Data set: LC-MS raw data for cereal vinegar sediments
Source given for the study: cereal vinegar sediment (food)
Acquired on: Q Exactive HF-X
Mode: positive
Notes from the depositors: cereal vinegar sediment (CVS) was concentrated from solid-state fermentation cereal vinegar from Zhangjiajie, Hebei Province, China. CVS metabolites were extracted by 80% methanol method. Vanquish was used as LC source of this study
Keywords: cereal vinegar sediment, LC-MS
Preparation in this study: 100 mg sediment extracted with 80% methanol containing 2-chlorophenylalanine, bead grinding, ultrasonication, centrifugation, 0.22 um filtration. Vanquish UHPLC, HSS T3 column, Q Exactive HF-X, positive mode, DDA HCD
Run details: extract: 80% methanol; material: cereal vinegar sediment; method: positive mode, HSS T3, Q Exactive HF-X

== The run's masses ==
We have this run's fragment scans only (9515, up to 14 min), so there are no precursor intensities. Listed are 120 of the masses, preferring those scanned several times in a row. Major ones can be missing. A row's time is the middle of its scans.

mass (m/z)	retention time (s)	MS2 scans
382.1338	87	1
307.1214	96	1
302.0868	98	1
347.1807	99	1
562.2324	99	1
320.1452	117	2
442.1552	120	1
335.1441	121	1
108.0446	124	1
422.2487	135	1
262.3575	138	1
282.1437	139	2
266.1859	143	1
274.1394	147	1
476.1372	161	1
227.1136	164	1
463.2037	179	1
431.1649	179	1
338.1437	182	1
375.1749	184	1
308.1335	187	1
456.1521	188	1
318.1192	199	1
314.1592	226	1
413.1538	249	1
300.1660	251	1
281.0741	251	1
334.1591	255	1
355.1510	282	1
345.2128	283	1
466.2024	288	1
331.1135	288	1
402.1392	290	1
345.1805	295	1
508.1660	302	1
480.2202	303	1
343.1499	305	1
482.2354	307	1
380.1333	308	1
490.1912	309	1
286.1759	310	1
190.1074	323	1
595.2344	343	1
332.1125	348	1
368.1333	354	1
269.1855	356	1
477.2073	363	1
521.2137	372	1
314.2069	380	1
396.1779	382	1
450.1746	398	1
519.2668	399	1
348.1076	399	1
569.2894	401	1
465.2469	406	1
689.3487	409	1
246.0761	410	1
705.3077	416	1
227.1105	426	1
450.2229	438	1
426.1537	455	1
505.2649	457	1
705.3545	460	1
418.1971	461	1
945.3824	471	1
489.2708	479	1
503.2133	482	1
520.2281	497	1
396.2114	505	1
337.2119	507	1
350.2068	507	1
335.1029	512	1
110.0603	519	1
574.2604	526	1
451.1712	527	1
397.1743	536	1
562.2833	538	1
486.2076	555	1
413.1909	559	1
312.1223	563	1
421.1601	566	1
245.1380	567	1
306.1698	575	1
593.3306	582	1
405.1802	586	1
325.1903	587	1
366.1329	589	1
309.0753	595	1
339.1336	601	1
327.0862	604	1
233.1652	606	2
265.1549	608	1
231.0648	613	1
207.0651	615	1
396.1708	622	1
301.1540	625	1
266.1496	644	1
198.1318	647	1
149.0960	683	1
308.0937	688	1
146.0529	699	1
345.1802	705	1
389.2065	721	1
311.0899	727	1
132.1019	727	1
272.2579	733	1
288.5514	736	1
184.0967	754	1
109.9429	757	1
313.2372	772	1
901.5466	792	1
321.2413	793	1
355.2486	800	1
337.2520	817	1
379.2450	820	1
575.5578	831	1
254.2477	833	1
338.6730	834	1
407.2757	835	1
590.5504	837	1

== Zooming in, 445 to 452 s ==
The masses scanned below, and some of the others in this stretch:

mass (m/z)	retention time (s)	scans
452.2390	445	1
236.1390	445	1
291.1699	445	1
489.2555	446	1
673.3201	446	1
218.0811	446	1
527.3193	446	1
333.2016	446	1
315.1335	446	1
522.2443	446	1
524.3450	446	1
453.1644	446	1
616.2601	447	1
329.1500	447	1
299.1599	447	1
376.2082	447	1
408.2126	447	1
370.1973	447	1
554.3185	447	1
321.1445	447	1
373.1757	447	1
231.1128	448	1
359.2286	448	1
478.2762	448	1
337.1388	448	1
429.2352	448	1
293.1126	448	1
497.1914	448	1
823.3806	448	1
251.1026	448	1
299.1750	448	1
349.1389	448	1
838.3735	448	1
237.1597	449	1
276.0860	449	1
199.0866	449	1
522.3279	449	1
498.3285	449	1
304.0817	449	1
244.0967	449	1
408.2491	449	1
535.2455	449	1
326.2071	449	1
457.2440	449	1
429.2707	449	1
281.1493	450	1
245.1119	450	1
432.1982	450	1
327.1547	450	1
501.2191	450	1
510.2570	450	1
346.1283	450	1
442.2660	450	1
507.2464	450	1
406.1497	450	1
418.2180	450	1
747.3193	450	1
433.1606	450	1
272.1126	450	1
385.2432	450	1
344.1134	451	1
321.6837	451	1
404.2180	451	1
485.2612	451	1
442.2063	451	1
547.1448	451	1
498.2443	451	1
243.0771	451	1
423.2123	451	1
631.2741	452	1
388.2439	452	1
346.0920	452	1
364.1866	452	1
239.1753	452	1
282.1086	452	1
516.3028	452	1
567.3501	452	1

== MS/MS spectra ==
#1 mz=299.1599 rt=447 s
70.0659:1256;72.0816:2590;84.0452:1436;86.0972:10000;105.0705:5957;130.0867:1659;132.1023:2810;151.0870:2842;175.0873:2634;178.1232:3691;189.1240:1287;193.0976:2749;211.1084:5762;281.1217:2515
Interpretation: Best ion formula, uncertain: C14H23N2O5+.
Peak formulas, by exact mass:
211.1084 = C10H15N2O3+
193.0976 = C10H13N2O2+
189.1240 = C8H17N2O3+
178.1232 = C11H16NO+
151.0870 = C8H11N2O+
132.1023 = C6H14NO2+
130.0867 = C6H12NO2+
105.0705 = C8H9+
86.0972 = C5H12N+
84.0452 = C4H6NO+
72.0816 = C4H10N+
70.0659 = C4H8N+

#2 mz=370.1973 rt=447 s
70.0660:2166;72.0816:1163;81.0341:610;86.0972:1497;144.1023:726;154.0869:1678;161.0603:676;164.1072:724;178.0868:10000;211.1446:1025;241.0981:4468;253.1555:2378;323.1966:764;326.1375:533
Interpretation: Best ion formula, uncertain: C17H28N3O6+.
Peak formulas, by exact mass:
253.1555 = C13H21N2O3+
241.0981 = C14H13N2O2+
211.1446 = C11H19N2O2+
178.0868 = C10H12NO2+
164.1072 = C10H14NO+
161.0603 = C10H9O2+
154.0869 = C8H12NO2+
144.1023 = C7H14NO2+
86.0972 = C5H12N+
81.0341 = C5H5O+
72.0816 = C4H10N+
70.0660 = C4H8N+

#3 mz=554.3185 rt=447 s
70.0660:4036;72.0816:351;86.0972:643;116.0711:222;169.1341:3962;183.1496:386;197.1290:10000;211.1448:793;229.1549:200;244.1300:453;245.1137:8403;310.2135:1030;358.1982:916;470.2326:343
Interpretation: C26H44N5O8+; most likely C26H43N5O8 as [M+H]+. No structure assigned. Likely class: Polypeptides.
Peak formulas, by exact mass:
358.1982 = C16H28N3O6+
310.2135 = C16H28N3O3+
245.1137 = C10H17N2O5+
244.1300 = C10H18N3O4+
211.1448 = C11H19N2O2+
197.1290 = C10H17N2O2+
169.1341 = C9H17N2O+
86.0972 = C5H12N+
70.0660 = C4H8N+

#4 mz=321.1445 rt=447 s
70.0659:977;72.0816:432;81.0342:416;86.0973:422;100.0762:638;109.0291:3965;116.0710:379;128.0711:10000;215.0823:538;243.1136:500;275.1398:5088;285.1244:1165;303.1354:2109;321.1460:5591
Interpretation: C16H21N2O5+; most likely C16H20N2O5 as [M+H]+. No structure assigned. Likely class: Carboxylic acids and derivatives.
Peak formulas, by exact mass:
321.1460 = C16H21N2O5+ (precursor)
303.1354 = C16H19N2O4+
285.1244 = C16H17N2O3+
275.1398 = C15H19N2O3+
243.1136 = C14H15N2O2+
215.0823 = C12H11N2O2+
128.0711 = C6H10NO2+
109.0291 = C6H5O2+
100.0762 = C5H10NO+
86.0973 = C5H12N+
81.0342 = C5H5O+
72.0816 = C4H10N+
70.0659 = C4H8N+

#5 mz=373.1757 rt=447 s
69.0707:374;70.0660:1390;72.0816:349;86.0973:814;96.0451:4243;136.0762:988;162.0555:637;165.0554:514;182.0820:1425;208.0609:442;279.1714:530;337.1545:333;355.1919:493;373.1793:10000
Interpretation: Candidate ion formulas, none certain: C20H25N2O5+ 0.72. The first would be C20H24N2O5 as [M+H]+. Under C20H25N2O5+: assigned ions: 208.0609 C10H10NO4+, 182.0820 C9H12NO3+, 165.0554 C9H9O3+, 162.0555 C9H8NO2+, 136.0762 C8H10NO+, 96.0451 C5H6NO+, 86.0973 C5H12N+, 72.0816 C4H10N+, 70.0660 C4H8N+, 69.0707 C5H9+.

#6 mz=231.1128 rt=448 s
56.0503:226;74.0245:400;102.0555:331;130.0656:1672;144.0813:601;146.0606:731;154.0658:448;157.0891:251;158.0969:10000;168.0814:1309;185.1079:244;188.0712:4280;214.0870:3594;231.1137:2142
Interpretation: Neutral formula C13H14N2O2 ([M+H]+); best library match Tetrahydroharman-3-carboxylic acid, SMILES CC1NC(C(=O)O)Cc2c1[nH]c1ccccc21. Belongs to Alkaloids and derivatives / Harmala alkaloids.
Peak formulas, by exact mass:
231.1137 = C13H15N2O2+ (precursor)
214.0870 = C13H12NO2+
188.0712 = C11H10NO2+
185.1079 = C12H13N2+
168.0814 = C12H10N+
158.0969 = C11H12N+
154.0658 = C11H8N+
146.0606 = C9H8NO+
144.0813 = C10H10N+
130.0656 = C9H8N+ indolylmethyl (quinolinium)
102.0555 = C4H8NO2+
74.0245 = C2H4NO2+
56.0503 = C3H6N+

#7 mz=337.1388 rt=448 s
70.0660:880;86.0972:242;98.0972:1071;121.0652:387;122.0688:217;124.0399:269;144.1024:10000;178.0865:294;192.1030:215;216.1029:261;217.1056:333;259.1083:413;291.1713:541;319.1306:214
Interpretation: C16H21N2O6+; most likely C16H20N2O6 as [M+H]+. No structure assigned. Likely class: Carboxylic acids and derivatives.
Peak formulas, by exact mass:
259.1083 = C14H15N2O3+
144.1024 = C7H14NO2+
98.0972 = C6H12N+
70.0660 = C4H8N+

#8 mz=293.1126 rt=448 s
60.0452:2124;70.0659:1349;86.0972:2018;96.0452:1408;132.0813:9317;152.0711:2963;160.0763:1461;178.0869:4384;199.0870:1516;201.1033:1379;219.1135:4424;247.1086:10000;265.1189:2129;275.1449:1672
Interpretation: C14H17N2O5+; most likely C14H16N2O5 as [M+H]+. No structure assigned. Likely class: Carboxylic acids and derivatives.
Peak formulas, by exact mass:
265.1189 = C13H17N2O4+
247.1086 = C13H15N2O3+
219.1135 = C12H15N2O2+
201.1033 = C12H13N2O+
199.0870 = C12H11N2O+
178.0869 = C10H12NO2+
160.0763 = C10H10NO+
152.0711 = C8H10NO2+
132.0813 = C9H10N+
96.0452 = C5H6NO+
86.0972 = C5H12N+
70.0659 = C4H8N+
60.0452 = C2H6NO+

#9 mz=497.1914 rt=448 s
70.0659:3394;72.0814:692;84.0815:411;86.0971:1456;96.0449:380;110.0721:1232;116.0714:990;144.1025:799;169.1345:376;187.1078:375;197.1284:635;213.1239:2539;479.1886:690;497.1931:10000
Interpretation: Fragments with one fitting formula: 169.1345 C9H17N2O+, 144.1025 C7H14NO2+, 116.0714 C5H10NO2+, 110.0721 C5H8N3+, 96.0449 C5H6NO+, 86.0971 C5H12N+, 84.0815 C5H10N+, 72.0814 C4H10N+, 70.0659 C4H8N+.

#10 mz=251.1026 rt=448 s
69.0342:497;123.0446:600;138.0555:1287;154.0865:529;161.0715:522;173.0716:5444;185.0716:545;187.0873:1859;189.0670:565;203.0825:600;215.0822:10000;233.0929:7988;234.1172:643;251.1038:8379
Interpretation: Ion formula C12H15N2O4+; adduct and structure open.
Peak formulas, by exact mass:
251.1038 = C12H15N2O4+ (precursor)
233.0929 = C12H13N2O3+
215.0822 = C12H11N2O2+
203.0825 = C11H11N2O2+
189.0670 = C10H9N2O2+
187.0873 = C11H11N2O+
185.0716 = C11H9N2O+
173.0716 = C10H9N2O+
161.0715 = C9H9N2O+
154.0865 = C8H12NO2+
138.0555 = C7H8NO2+
123.0446 = C7H7O2+
69.0342 = C4H5O+

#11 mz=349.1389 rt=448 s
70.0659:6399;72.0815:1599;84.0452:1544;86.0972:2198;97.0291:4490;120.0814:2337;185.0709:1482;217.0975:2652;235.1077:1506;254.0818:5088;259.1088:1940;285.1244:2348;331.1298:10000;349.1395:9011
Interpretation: Ion formula C17H21N2O6+; adduct and structure open.
Peak formulas, by exact mass:
349.1395 = C17H21N2O6+ (precursor)
331.1298 = C17H19N2O5+
285.1244 = C16H17N2O3+
259.1088 = C14H15N2O3+
254.0818 = C15H12NO3+
217.0975 = C12H13N2O2+
185.0709 = C11H9N2O+
120.0814 = C8H10N+
97.0291 = C5H5O2+
86.0972 = C5H12N+
84.0452 = C4H6NO+
72.0815 = C4H10N+
70.0659 = C4H8N+

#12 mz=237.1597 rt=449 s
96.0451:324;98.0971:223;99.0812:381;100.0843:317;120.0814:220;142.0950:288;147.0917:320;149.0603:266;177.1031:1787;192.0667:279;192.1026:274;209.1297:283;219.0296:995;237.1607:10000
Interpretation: Best ion formula, uncertain: C13H21N2O2+. This ion alone may not settle the call.
Peak formulas, by exact mass:
237.1607 = C13H21N2O2+ (precursor)
209.1297 = C11H17N2O2+
192.1026 = C11H14NO2+
177.1031 = C10H13N2O+
149.0603 = C9H9O2+
147.0917 = C9H11N2+
120.0814 = C8H10N+
99.0812 = C6H11O+
98.0971 = C6H12N+
96.0451 = C5H6NO+

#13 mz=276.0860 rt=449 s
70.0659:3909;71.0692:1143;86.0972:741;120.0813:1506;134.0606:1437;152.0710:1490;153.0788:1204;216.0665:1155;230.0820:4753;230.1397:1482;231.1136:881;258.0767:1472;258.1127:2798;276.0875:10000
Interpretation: Appears at about the same time as scan 8, and the two masses fit one molecule, C14H16N2O5, as [M+H]+ there and [M+H-NH3]+ here. That would make the ion C14H14NO5+.
Peak formulas, by exact mass:
276.0875 = C14H14NO5+ (precursor)
258.0767 = C14H12NO4+
230.0820 = C13H12NO3+
216.0665 = C12H10NO3+
153.0788 = C8H11NO2+•
152.0710 = C8H10NO2+
134.0606 = C8H8NO+
120.0813 = C8H10N+
70.0659 = C4H8N+

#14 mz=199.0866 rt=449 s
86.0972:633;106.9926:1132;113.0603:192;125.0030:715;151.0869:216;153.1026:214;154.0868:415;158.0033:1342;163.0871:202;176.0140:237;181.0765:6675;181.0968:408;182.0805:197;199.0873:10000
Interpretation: C12H11N2O+; most likely C12H10N2O as [M+H]+. No structure assigned.
Structure candidates for C12H10N2O [M+H]+, most likely first:
OCc1nccc2c1[nH]c1ccccc12: 0.07
9H-pyrido[3,4-b]indol-3-ylmethanol, OCc1cc2c(cn1)[nH]c1ccccc12: 0.05
4-Nitrosodiphenylamine, O=Nc1ccc(Nc2ccccc2)cc1: 0.03
something else: 0.85
Peak formulas, by exact mass:
199.0873 = C12H11N2O+ (precursor)
181.0765 = C12H9N2+

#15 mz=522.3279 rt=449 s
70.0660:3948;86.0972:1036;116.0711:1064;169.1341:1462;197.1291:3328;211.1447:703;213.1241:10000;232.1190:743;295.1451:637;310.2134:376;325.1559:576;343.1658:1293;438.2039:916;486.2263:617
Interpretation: C26H44N5O6+; most likely C26H43N5O6 as [M+H]+. No structure assigned. Likely class: Polypeptides.
Peak formulas, by exact mass:
232.1190 = C10H18NO5+
213.1241 = C10H17N2O3+
211.1447 = C11H19N2O2+
197.1291 = C10H17N2O2+
169.1341 = C9H17N2O+
116.0711 = C5H10NO2+
86.0972 = C5H12N+
70.0660 = C4H8N+

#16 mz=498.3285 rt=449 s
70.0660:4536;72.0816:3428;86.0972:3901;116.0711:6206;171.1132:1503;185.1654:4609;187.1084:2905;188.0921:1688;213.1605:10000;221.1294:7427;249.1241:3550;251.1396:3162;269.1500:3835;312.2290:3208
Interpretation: C24H44N5O6+; most likely C24H43N5O6 as [M+H]+. No structure assigned. Likely class: Polypeptides.
Peak formulas, by exact mass:
312.2290 = C16H30N3O3+
269.1500 = C13H21N2O4+
251.1396 = C13H19N2O3+
249.1241 = C13H17N2O3+
221.1294 = C12H17N2O2+
213.1605 = C11H21N2O2+
188.0921 = C8H14NO4+
187.1084 = C8H15N2O3+
185.1654 = C10H21N2O+
171.1132 = C8H15N2O2+
116.0711 = C5H10NO2+
86.0972 = C5H12N+
72.0816 = C4H10N+
70.0660 = C4H8N+

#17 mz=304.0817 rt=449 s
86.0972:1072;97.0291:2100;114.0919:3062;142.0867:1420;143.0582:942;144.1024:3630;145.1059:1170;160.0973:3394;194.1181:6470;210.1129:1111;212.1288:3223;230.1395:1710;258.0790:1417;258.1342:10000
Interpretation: Fragments with one fitting formula: 160.0973 C7H14NO3+, 114.0919 C6H12NO+, 97.0291 C5H5O2+, 86.0972 C5H12N+.

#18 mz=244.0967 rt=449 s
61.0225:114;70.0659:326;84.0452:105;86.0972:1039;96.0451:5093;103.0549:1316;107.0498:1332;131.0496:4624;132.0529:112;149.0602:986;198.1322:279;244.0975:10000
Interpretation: Ion formula C14H14NO3+; adduct and structure open. Likely class: Phenylpropanoic acids.
Peak formulas, by exact mass:
244.0975 = C14H14NO3+ (precursor)
149.0602 = C9H9O2+
131.0496 = C9H7O+
107.0498 = C7H7O+
103.0549 = C8H7+
96.0451 = C5H6NO+
70.0659 = C4H8N+

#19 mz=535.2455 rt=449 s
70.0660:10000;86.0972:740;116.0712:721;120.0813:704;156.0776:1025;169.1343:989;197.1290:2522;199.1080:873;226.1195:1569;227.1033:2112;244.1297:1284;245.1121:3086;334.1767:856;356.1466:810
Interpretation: Fragments with one fitting formula: 169.1343 C9H17N2O+, 156.0776 C6H10N3O2+, 120.0813 C8H10N+, 116.0712 C5H10NO2+, 86.0972 C5H12N+, 70.0660 C4H8N+.

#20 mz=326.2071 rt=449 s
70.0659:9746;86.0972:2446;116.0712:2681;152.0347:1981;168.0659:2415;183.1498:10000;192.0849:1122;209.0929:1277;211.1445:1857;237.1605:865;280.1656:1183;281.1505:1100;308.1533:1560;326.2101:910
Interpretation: C16H28N3O4+; most likely C16H27N3O4 as [M+H]+. No structure assigned.
Structure candidates for C16H27N3O4 [M+H]+, most likely first:
Ile-Pro-Pro, CCC(C)C(N)C(=O)N1CCCC1C(=O)N1CCCC1C(=O)O: 0.19
Pro-Ile-Pro, CCC(C)C(NC(=O)C1CCCN1)C(=O)N1CCCC1C(=O)O: 0.10
Leu-Pro-Pro, CC(C)CC(N)C(=O)N1CCCC1C(=O)N1CCCC1C(=O)O: 0.08
Pro-Leu-Pro, CC(C)CC(NC(=O)C1CCCN1)C(=O)N1CCCC1C(=O)O: 0.06
something else: 0.57
Peak formulas, by exact mass:
326.2101 = C16H28N3O4+ (precursor)
281.1505 = C14H21N2O4+
237.1605 = C13H21N2O2+
211.1445 = C11H19N2O2+
209.0929 = C10H13N2O3+
183.1498 = C10H19N2O+
168.0659 = C8H10NO3+
152.0347 = C7H6NO3+
116.0712 = C5H10NO2+
86.0972 = C5H12N+
70.0659 = C4H8N+

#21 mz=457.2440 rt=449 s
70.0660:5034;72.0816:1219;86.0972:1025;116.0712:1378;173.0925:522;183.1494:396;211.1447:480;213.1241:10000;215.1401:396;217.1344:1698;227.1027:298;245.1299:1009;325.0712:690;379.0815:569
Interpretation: C24H33N4O5+; most likely C24H32N4O5 as [M+H]+. No structure assigned. Likely class: Polypeptides.
Structure candidates for C24H32N4O5 [M+H]+, most likely first:
O=C(NC(Cc1ccccc1)C(=O)N1CCCC1C(=O)N1CCCC1C(=O)O)C1CCCN1 (in silico): 0.11
NC(Cc1ccccc1)C(=O)N1CCCC1C(=O)N1CCCC1C(=O)N1CCCC1C(=O)O (in silico): 0.06
something else: 0.83
Peak formulas, by exact mass:
245.1299 = C14H17N2O2+
217.1344 = C13H17N2O+
213.1241 = C10H17N2O3+
211.1447 = C11H19N2O2+
173.0925 = C7H13N2O3+
116.0712 = C5H10NO2+
86.0972 = C5H12N+
72.0816 = C4H10N+
70.0660 = C4H8N+

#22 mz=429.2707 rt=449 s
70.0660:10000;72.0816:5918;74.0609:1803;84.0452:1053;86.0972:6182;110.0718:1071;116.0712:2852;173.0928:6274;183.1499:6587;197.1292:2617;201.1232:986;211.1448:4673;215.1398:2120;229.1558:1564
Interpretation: Best ion formula, uncertain: C20H37N4O6+. This ion alone may not settle the call.
Peak formulas, by exact mass:
229.1558 = C11H21N2O3+
215.1398 = C10H19N2O3+
211.1448 = C11H19N2O2+
197.1292 = C10H17N2O2+
183.1499 = C10H19N2O+
173.0928 = C7H13N2O3+
116.0712 = C5H10NO2+
110.0718 = C5H8N3+
86.0972 = C5H12N+
84.0452 = C4H6NO+
74.0609 = C3H8NO+
72.0816 = C4H10N+
70.0660 = C4H8N+

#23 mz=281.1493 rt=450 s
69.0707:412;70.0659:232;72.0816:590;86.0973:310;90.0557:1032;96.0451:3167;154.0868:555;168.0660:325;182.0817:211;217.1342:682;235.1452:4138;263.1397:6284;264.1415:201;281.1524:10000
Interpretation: Ion formula C14H21N2O4+; adduct and structure open. Likely class: Carboxylic acids and derivatives.
Peak formulas, by exact mass:
281.1524 = C14H21N2O4+ (precursor)
263.1397 = C14H19N2O3+
235.1452 = C13H19N2O2+
217.1342 = C13H17N2O+
168.0660 = C8H10NO3+
154.0868 = C8H12NO2+
96.0451 = C5H6NO+
90.0557 = C3H8NO2+
86.0973 = C5H12N+
72.0816 = C4H10N+
69.0707 = C5H9+

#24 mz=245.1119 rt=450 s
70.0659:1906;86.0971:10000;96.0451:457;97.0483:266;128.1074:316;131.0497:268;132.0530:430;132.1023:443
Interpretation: Best ion formula, uncertain: C10H17N2O5+. Likely class: Carboxylic acids and derivatives. Possibly formed in the source.
Peak formulas, by exact mass:
132.1023 = C6H14NO2+
96.0451 = C5H6NO+
86.0971 = C5H12N+
70.0659 = C4H8N+

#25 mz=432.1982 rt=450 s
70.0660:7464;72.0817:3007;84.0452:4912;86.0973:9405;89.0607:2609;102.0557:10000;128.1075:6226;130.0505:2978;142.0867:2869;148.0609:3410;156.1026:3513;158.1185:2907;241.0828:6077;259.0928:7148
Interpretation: Fragments with one fitting formula: 158.1185 C8H16NO2+, 156.1026 C8H14NO2+, 142.0867 C7H12NO2+, 130.0505 C5H8NO3+, 128.1075 C7H14NO+, 102.0557 C4H8NO2+, 89.0607 C4H9O2+, 86.0973 C5H12N+, 84.0452 C4H6NO+, 70.0660 C4H8N+. Candidate ion formulas, none certain: C18H30N3O9+ 0.25.

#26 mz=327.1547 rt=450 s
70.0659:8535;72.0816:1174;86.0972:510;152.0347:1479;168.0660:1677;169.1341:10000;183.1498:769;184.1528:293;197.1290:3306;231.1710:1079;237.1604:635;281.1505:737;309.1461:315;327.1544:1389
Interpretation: C15H23N2O6+; most likely C15H22N2O6 as [M+H]+. No structure assigned.
Peak formulas, by exact mass:
327.1544 = C15H23N2O6+ (precursor)
281.1505 = C14H21N2O4+
237.1604 = C13H21N2O2+
197.1290 = C10H17N2O2+
183.1498 = C10H19N2O+
169.1341 = C9H17N2O+
168.0660 = C8H10NO3+
152.0347 = C7H6NO3+
86.0972 = C5H12N+
72.0816 = C4H10N+
70.0659 = C4H8N+

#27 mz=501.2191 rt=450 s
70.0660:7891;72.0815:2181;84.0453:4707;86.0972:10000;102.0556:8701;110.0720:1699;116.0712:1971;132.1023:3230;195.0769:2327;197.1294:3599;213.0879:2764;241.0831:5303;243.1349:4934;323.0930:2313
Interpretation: C21H33N4O10+; most likely C21H32N4O10 as [M+H]+. No structure assigned.
Peak formulas, by exact mass:
323.0930 = C19H15O5+
243.1349 = C11H19N2O4+
241.0831 = C10H13N2O5+
213.0879 = C9H13N2O4+
197.1294 = C10H17N2O2+
195.0769 = C9H11N2O3+
132.1023 = C6H14NO2+
116.0712 = C5H10NO2+
110.0720 = C5H8N3+
102.0556 = C4H8NO2+
86.0972 = C5H12N+
84.0453 = C4H6NO+
72.0815 = C4H10N+
70.0660 = C4H8N+

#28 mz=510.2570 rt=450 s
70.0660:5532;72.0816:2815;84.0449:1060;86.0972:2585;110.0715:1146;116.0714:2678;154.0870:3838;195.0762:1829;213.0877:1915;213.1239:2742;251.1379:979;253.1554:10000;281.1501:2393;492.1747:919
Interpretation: Fragments with one fitting formula: 154.0870 C8H12NO2+, 116.0714 C5H10NO2+, 110.0715 C5H8N3+, 86.0972 C5H12N+, 84.0449 C4H6NO+, 72.0816 C4H10N+, 70.0660 C4H8N+.

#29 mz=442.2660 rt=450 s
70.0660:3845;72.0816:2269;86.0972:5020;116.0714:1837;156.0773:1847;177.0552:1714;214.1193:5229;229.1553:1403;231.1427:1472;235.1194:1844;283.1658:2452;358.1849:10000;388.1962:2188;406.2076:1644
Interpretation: C20H36N5O6+; most likely C20H35N5O6 as [M+H]+. No structure assigned.
Peak formulas, by exact mass:
358.1849 = C15H26N4O6+•
283.1658 = C14H23N2O4+
229.1553 = C11H21N2O3+
214.1193 = C9H16N3O3+
177.0552 = C10H9O3+
156.0773 = C6H10N3O2+
116.0714 = C5H10NO2+
86.0972 = C5H12N+
72.0816 = C4H10N+
70.0660 = C4H8N+

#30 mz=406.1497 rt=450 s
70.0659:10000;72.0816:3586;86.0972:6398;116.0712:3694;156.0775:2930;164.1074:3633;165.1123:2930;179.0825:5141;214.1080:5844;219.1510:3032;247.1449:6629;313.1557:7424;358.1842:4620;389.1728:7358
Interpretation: Fragments with one fitting formula: 164.1074 C10H14NO+, 156.0775 C6H10N3O2+, 116.0712 C5H10NO2+, 86.0972 C5H12N+, 72.0816 C4H10N+, 70.0659 C4H8N+.

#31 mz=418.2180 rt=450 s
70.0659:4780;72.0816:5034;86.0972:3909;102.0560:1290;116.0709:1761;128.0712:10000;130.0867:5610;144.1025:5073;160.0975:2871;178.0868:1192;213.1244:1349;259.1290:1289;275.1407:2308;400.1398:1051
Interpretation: Candidate ion formulas, none certain: C18H32N3O8+ 0.59. The first would be C18H31N3O8 as [M+H]+. Under C18H32N3O8+: fragment formulas: 275.1407 C15H19N2O3+, 213.1244 C10H17N2O3+, 178.0868 C10H12NO2+, 160.0975 C7H14NO3+, 144.1025 C7H14NO2+, 130.0867 C6H12NO2+, 128.0712 C6H10NO2+, 116.0709 C5H10NO2+, 102.0560 C4H8NO2+, 86.0972 C5H12N+, 72.0816 C4H10N+, 70.0659 C4H8N+.

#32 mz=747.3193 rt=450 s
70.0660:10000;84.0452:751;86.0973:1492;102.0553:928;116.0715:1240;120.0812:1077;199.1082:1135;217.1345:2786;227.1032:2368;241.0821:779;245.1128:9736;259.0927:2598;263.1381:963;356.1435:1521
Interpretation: Best ion formula, uncertain: C34H47N6O13+.
Peak formulas, by exact mass:
356.1435 = C10H22N5O9+
259.0927 = C10H15N2O6+
245.1128 = C8H15N5O4+•
241.0821 = C10H13N2O5+
227.1032 = C10H15N2O4+
217.1345 = C13H17N2O+
199.1082 = C9H15N2O3+
120.0812 = C8H10N+
116.0715 = C5H10NO2+
102.0553 = C4H8NO2+
86.0973 = C5H12N+
84.0452 = C4H6NO+
70.0660 = C4H8N+

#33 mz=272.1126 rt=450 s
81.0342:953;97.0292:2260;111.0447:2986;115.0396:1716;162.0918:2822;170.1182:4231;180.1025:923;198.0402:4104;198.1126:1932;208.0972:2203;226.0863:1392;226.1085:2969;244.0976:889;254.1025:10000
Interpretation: C12H18NO6+; most likely C12H17NO6 as [M+H]+. No structure assigned.
Peak formulas, by exact mass:
254.1025 = C12H16NO5+
226.1085 = C11H16NO4+
208.0972 = C11H14NO3+
198.1126 = C10H16NO3+
198.0402 = C8H8NO5+
180.1025 = C10H14NO2+
170.1182 = C9H16NO2+
162.0918 = C10H12NO+
115.0396 = C5H7O3+
111.0447 = C6H7O2+
97.0292 = C5H5O2+
81.0342 = C5H5O+

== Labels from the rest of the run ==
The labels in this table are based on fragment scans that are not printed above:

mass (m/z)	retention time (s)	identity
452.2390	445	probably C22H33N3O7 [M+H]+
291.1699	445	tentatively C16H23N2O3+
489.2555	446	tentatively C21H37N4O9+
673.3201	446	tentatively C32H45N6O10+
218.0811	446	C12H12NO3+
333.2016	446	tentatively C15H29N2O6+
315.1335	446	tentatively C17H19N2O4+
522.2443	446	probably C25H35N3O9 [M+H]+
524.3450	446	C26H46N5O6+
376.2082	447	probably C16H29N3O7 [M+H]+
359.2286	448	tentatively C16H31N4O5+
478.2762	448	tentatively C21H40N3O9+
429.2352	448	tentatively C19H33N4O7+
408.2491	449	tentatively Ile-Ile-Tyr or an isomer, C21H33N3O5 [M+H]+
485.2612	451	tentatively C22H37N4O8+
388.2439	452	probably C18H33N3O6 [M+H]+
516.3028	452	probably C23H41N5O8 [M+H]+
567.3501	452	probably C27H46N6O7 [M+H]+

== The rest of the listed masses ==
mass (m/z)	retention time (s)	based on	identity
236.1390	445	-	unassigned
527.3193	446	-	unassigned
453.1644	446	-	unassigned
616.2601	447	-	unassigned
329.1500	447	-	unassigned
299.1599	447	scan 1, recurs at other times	tentatively C14H23N2O5+ (perhaps background, or a peak's tail)
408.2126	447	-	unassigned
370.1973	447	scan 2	tentatively C17H28N3O6+
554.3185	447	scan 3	probably C26H43N5O8 [M+H]+
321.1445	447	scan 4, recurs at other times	probably C16H20N2O5 [M+H]+ (perhaps background, or a peak's tail)
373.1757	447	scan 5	unassigned
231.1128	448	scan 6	putatively Tetrahydroharman-3-carboxylic acid, C13H14N2O2 [M+H]+
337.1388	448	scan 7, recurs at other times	probably C16H20N2O6 [M+H]+ (perhaps background, or a peak's tail)
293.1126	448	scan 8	probably C14H16N2O5 [M+H]+
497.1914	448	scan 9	unassigned
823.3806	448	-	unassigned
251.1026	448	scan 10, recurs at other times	C12H15N2O4+ (perhaps background, or a peak's tail)
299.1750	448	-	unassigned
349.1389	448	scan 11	C17H21N2O6+
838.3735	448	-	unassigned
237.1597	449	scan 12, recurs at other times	tentatively C13H21N2O2+ (perhaps background, or a peak's tail)
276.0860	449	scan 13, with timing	probably [M+H-NH3]+ of the molecule that gives 293.1126 (C14H16N2O5)
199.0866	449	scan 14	probably C12H10N2O [M+H]+
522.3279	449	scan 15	probably C26H43N5O6 [M+H]+
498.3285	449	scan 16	probably C24H43N5O6 [M+H]+
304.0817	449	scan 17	unassigned
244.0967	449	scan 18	C14H14NO3+
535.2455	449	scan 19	unassigned
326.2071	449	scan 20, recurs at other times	probably C16H27N3O4 [M+H]+ (perhaps background, or a peak's tail)
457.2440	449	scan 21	probably C24H32N4O5 [M+H]+
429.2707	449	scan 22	tentatively C20H37N4O6+
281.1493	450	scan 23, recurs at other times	C14H21N2O4+ (perhaps background, or a peak's tail)
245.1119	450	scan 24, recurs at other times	tentatively C10H17N2O5+ (perhaps background, or a peak's tail)
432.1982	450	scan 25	unassigned
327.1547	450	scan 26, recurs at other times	probably C15H22N2O6 [M+H]+ (perhaps background, or a peak's tail)
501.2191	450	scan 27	probably C21H32N4O10 [M+H]+
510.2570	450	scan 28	unassigned
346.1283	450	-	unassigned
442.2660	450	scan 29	probably C20H35N5O6 [M+H]+
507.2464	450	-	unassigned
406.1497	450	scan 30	unassigned
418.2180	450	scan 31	unassigned
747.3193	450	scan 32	tentatively C34H47N6O13+
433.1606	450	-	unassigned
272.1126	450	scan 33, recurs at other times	probably C12H17NO6 [M+H]+ (perhaps background, or a peak's tail)
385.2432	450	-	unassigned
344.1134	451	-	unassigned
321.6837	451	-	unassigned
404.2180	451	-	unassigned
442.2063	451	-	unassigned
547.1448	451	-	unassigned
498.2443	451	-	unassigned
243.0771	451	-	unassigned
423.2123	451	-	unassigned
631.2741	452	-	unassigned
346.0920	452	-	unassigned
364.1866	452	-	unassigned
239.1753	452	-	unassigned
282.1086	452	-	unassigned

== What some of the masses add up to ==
- At 448 s, 2 masses probably come from one molecule, C14H16N2O5: 293.1126 [M+H]+ and 276.0860 [M+H-NH3]+.